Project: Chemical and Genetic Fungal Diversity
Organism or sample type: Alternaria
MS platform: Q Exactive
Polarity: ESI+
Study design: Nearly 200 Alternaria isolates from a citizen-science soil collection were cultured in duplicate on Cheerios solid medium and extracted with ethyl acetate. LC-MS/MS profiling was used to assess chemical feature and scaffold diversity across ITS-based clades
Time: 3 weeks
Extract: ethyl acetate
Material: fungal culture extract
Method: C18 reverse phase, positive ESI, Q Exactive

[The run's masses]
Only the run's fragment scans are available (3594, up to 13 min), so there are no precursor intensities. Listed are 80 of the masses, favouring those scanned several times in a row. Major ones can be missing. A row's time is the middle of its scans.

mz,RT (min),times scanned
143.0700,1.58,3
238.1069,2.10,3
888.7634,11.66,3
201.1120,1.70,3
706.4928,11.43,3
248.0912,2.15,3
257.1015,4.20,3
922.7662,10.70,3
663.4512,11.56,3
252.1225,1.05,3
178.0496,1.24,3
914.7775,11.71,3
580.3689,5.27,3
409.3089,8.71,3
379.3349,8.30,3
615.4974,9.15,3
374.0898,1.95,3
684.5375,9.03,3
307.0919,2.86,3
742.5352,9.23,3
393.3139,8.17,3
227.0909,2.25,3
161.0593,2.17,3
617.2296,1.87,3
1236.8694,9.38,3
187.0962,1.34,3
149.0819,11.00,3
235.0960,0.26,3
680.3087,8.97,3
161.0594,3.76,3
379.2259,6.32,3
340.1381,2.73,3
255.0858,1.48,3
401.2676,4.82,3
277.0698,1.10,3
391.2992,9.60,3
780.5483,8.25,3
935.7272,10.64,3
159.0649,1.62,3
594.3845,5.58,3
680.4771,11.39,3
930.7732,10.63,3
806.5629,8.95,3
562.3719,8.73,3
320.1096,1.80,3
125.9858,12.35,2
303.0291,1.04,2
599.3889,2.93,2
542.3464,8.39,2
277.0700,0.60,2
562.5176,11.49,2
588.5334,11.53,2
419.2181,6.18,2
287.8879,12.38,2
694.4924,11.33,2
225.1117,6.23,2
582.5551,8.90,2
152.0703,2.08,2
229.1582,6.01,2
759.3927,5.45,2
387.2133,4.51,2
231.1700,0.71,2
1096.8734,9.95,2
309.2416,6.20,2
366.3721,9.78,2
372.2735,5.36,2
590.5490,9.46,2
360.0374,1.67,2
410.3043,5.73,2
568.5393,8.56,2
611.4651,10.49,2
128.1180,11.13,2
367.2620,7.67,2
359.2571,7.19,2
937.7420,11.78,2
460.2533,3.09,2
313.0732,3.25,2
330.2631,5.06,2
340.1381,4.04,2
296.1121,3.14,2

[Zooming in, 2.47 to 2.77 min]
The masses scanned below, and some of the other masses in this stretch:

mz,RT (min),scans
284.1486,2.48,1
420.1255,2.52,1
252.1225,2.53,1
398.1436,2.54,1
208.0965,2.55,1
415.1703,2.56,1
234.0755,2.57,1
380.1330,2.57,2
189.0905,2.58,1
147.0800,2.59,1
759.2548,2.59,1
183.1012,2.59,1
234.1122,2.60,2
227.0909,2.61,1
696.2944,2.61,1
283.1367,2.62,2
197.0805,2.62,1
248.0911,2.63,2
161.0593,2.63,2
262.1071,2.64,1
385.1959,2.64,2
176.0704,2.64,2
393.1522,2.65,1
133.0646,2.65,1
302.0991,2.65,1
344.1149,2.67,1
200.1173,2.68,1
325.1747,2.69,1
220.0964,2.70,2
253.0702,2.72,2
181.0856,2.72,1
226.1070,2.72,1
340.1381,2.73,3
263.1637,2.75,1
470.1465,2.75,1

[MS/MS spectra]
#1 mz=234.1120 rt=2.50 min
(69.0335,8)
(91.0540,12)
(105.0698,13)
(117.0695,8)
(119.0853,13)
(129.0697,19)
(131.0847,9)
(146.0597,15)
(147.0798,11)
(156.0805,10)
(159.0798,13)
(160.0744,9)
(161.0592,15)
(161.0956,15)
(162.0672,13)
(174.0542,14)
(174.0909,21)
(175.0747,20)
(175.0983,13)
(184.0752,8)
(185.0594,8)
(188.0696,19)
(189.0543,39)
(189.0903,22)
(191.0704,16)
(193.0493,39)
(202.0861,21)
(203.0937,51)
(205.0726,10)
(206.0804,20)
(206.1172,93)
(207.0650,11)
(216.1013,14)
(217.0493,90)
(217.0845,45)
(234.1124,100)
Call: Assigned product ions: 217.0845 C13H13O3+, 206.1172 C12H16NO2+. Composition C13H16NO3+; not identified further. (p = 0.97)

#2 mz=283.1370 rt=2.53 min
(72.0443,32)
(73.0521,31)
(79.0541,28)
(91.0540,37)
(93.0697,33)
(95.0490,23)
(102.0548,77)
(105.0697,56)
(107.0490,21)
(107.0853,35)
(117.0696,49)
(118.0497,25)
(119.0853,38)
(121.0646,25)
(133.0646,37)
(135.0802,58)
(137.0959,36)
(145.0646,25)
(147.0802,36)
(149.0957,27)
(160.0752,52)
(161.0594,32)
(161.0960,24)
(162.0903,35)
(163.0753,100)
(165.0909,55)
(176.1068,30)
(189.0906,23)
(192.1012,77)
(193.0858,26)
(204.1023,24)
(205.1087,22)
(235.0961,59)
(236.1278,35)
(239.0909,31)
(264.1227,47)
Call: Low-mass fragments fit 165.0909 C10H13O2+, 135.0802 C9H11O+, 117.0696 C9H9+, 105.0697 C8H9+, 102.0548 C4H8NO2+.

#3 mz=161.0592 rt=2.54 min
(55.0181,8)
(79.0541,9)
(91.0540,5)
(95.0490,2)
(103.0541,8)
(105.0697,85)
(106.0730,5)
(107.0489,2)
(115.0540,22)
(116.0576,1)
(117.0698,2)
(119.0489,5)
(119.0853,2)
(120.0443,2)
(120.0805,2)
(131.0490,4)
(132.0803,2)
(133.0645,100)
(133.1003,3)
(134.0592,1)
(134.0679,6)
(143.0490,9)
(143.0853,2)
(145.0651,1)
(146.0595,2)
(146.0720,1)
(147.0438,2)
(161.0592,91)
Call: Assigned product ions: 133.0645 C9H9O+, 105.0697 C8H9+. Composition C10H9O2+; not identified further. (p = 1.00)

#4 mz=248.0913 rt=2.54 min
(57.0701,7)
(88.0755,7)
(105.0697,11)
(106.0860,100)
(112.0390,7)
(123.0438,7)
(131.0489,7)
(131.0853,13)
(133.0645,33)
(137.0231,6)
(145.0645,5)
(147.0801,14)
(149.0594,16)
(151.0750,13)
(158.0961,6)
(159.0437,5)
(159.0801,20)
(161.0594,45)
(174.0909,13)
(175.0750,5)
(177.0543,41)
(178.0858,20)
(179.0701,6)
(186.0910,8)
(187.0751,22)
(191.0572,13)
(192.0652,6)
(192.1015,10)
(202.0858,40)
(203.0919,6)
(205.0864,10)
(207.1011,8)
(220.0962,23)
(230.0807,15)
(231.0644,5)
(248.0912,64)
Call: Losses from the precursor: H2O to 230.0807, CO to 220.0962, CH2O2 to 202.0858, C2H2O3 to 174.0909. Fragments: 202.0858 C12H12NO2+, 177.0543 C10H9O3+, 161.0594 C10H9O2+. Composition C13H14NO4+; not identified further. (p = 0.99)

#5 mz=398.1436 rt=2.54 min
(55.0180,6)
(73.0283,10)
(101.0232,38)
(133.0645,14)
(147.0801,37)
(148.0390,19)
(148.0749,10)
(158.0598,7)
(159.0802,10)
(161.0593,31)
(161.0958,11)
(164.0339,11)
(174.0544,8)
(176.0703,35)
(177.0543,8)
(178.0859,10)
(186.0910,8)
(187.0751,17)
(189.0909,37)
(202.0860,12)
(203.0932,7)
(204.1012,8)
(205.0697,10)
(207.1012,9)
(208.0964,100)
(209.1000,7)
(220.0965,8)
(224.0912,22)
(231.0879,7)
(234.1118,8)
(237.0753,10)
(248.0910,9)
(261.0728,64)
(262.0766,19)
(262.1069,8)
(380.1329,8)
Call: Fragment formulas: 208.0964 C11H14NO3+, 147.0801 C10H11O+, 101.0232 C4H5O3+. C18H24NO9+; most likely C18H23NO9 as [M+H]+. No structure assigned. (p = 0.97)

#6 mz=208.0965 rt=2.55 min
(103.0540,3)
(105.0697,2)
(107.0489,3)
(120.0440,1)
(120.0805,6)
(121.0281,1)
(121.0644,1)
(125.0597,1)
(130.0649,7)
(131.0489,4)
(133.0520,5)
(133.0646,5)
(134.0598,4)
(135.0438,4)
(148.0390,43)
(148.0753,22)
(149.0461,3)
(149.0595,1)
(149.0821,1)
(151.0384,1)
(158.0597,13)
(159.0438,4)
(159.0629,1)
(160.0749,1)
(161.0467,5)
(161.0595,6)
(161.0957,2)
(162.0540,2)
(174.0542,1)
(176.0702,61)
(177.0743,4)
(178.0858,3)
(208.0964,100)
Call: Losses from the precursor: CH4O to 176.0702, C2H4O2 to 148.0753. Fragment formulas: 176.0702 C10H10NO2+, 158.0597 C10H8NO+, 148.0753 C9H10NO+, 148.0390 C8H6NO2+. C11H14NO3+; most likely C11H13NO3 as [M+H]+. No structure assigned. (p = 0.81)

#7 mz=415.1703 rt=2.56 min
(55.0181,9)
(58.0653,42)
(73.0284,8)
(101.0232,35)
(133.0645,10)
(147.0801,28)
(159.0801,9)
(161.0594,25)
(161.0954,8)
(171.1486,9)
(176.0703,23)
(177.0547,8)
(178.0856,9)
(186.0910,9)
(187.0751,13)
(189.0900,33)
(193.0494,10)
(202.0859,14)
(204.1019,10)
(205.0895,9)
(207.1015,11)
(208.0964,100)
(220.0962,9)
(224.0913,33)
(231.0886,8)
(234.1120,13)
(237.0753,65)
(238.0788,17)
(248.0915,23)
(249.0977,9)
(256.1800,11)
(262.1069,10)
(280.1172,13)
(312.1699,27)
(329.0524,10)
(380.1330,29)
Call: Comes out with scan 5, and together they fit one molecule, C18H23NO9, as [M+H]+ there and [M+NH4]+ here. The ion is then C18H27N2O9+.

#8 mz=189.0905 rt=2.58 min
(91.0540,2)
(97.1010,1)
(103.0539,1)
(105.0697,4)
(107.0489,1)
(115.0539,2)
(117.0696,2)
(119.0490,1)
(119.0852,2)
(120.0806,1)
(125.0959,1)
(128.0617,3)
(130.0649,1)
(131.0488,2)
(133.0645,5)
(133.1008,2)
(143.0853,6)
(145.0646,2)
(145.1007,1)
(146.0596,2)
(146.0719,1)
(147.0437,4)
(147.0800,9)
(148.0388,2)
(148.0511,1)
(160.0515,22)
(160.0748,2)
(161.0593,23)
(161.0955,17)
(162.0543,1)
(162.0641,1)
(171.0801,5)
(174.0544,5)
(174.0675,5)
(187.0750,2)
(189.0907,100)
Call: Assigned ions: 171.0801 C12H11O+, 161.0955 C11H13O+, 161.0593 C10H9O2+, 147.0800 C10H11O+, 143.0853 C11H11+, 133.0645 C9H9O+. Composition C12H13O2+; not identified further. (p = 1.00)

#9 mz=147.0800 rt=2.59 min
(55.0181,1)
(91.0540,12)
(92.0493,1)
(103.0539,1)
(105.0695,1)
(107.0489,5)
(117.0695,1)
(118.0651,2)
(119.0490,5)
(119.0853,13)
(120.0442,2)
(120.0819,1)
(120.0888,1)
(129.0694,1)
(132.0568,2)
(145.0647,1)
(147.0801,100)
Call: Fragment formulas: 119.0853 C9H11+, 119.0490 C8H7O+, 91.0540 C7H7+. Composition C10H11O+; not identified further. (p = 1.00)

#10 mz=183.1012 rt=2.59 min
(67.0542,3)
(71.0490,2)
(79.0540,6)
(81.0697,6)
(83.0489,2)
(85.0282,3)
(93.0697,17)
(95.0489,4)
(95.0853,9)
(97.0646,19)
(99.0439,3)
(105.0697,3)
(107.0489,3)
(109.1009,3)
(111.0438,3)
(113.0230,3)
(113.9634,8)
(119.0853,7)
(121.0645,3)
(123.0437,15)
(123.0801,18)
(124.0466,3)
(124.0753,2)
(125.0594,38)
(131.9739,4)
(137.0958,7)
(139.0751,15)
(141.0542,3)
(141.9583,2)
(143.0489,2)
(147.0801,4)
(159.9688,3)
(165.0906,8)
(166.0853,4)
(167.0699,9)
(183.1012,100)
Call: Assigned ions: 125.0594 C7H9O2+, 97.0646 C6H9O+. Composition C10H15O3+; not identified further. (p = 1.00)

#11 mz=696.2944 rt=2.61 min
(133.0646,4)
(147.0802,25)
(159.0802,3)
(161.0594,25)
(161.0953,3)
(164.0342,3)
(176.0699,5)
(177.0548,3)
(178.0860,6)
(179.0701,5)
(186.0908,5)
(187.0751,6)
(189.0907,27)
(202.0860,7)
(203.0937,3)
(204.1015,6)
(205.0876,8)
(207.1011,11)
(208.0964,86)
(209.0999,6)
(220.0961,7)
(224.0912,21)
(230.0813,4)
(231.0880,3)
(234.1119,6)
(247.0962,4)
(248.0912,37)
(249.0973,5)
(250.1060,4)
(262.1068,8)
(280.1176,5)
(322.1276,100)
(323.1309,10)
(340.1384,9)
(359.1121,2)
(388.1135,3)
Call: C32H46N3O14+; most likely C16H21NO7 as [2M+NH4]+. No structure assigned. This ion alone may not settle the call. (p = 0.79)

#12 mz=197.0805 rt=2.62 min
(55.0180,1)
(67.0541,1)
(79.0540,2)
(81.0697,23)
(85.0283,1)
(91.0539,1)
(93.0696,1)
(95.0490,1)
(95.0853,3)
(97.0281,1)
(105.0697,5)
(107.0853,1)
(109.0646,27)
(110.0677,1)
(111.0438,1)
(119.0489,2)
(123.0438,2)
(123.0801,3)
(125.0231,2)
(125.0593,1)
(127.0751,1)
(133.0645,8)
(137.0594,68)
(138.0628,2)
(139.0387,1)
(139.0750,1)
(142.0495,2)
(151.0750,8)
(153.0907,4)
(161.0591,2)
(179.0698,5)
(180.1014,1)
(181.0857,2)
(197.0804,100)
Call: Peaks explained: 179.0698 C10H11O3+, 151.0750 C9H11O2+, 137.0594 C8H9O2+, 133.0645 C9H9O+, 109.0646 C7H9O+, 81.0697 C6H9+. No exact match. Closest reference: Terrein, CCCC1CC(=O)C(=O)C1=O ([M+H]+ 155.0703), shifted by +42.0106 (+C2H2O). (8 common, 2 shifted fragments) Formula C10H12O4, [M+H]+. Reads as an acetyl group added. The formula is firmer than the structure.

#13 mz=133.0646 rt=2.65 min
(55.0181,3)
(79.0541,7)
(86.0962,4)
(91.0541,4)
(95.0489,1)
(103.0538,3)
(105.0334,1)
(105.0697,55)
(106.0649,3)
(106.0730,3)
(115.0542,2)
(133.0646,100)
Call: Fragments: 105.0697 C8H9+, 103.0538 C8H7+, 91.0541 C7H7+, 79.0541 C6H7+. Composition C9H9O+; not identified further. (p = 1.00)

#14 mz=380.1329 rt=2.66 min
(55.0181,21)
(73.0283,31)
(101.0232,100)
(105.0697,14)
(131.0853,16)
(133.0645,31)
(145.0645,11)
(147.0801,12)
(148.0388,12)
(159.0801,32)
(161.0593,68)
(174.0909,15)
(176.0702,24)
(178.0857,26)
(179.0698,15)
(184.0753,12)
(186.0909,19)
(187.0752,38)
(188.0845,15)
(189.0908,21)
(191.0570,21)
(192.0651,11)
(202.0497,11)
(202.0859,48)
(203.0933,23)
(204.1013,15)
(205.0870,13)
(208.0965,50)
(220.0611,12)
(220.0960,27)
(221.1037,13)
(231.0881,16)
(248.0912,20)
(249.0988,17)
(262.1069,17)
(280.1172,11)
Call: Comes out with scan 5, and the two masses fit one molecule, C18H23NO9, as [M+H]+ there and [M+H-H2O]+ here. The ion is then C18H22NO8+.

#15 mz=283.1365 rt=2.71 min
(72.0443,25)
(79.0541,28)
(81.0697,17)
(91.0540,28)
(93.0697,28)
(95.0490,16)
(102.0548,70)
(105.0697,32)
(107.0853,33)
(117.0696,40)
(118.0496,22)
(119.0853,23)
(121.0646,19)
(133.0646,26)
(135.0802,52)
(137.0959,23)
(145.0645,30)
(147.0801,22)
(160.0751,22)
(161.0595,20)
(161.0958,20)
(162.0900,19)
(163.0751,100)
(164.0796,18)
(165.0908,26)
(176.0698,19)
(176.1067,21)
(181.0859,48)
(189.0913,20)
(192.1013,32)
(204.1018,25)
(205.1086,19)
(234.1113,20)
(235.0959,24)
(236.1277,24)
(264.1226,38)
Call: Low-mass fragments fit 135.0802 C9H11O+, 117.0696 C9H9+, 107.0853 C8H11+, 105.0697 C8H9+, 102.0548 C4H8NO2+.

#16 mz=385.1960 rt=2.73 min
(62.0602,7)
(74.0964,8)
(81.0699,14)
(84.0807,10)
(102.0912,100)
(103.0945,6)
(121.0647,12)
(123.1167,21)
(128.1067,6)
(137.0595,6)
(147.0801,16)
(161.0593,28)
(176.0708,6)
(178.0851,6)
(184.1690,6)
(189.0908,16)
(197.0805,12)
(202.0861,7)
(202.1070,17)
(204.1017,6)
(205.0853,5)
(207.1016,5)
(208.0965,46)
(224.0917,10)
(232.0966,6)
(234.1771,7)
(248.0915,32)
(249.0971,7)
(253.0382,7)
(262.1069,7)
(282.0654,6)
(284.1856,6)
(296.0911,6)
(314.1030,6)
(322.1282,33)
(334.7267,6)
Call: Low-mass fragments fit 123.1167 C9H15+, 121.0647 C8H9O+, 102.0912 C5H12NO+, 84.0807 C5H10N+, 81.0699 C6H9+. Tentative formulas, best first: C18H29N2O7+, score 0.48.

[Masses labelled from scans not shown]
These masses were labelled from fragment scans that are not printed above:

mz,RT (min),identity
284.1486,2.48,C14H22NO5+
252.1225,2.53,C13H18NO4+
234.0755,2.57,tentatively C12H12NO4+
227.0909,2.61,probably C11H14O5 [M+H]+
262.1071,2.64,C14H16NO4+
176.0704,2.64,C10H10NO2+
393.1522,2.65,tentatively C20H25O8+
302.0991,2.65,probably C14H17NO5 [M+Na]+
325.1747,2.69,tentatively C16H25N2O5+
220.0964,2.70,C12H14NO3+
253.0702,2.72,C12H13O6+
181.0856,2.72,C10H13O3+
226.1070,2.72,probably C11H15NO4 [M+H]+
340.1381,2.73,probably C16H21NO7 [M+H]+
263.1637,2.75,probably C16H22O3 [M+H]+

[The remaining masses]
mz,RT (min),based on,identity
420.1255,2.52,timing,probably [M+Na]+ of the molecule that gives 398.1436 (C18H23NO9)
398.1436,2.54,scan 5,probably C18H23NO9 [M+H]+
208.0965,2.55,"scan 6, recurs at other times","probably C11H13NO3 [M+H]+ (perhaps background, or a peak's tail)"
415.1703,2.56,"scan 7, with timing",probably [M+NH4]+ of the molecule that gives 398.1436 (C18H23NO9)
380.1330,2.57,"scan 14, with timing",probably [M+H-H2O]+ of the molecule that gives 398.1436 (C18H23NO9)
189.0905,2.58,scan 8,C12H13O2+
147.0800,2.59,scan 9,C10H11O+
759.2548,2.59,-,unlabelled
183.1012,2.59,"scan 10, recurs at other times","C10H15O3+ (perhaps background, or a peak's tail)"
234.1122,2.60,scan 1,C13H16NO3+
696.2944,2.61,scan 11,probably C16H21NO7 [2M+NH4]+
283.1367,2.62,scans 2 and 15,unlabelled
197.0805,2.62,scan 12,probably C10H12O4 [M+H]+
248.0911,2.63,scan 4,C13H14NO4+
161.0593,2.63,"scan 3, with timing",probably [M+H-2H2O]+ of the molecule that gives 197.0805 (C10H12O4)
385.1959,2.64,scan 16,unlabelled
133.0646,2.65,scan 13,C9H9O+
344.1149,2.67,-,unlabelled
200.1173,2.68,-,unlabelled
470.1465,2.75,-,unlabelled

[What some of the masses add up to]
- At 2.54 min, 4 masses probably come from one molecule, C18H23NO9: 398.1436 [M+H]+, 420.1255 [M+Na]+, 415.1703 [M+NH4]+ and 380.1330 [M+H-H2O]+.
- At 2.62 min, 2 masses probably come from one molecule, C10H12O4: 197.0805 [M+H]+ and 161.0593 [M+H-2H2O]+.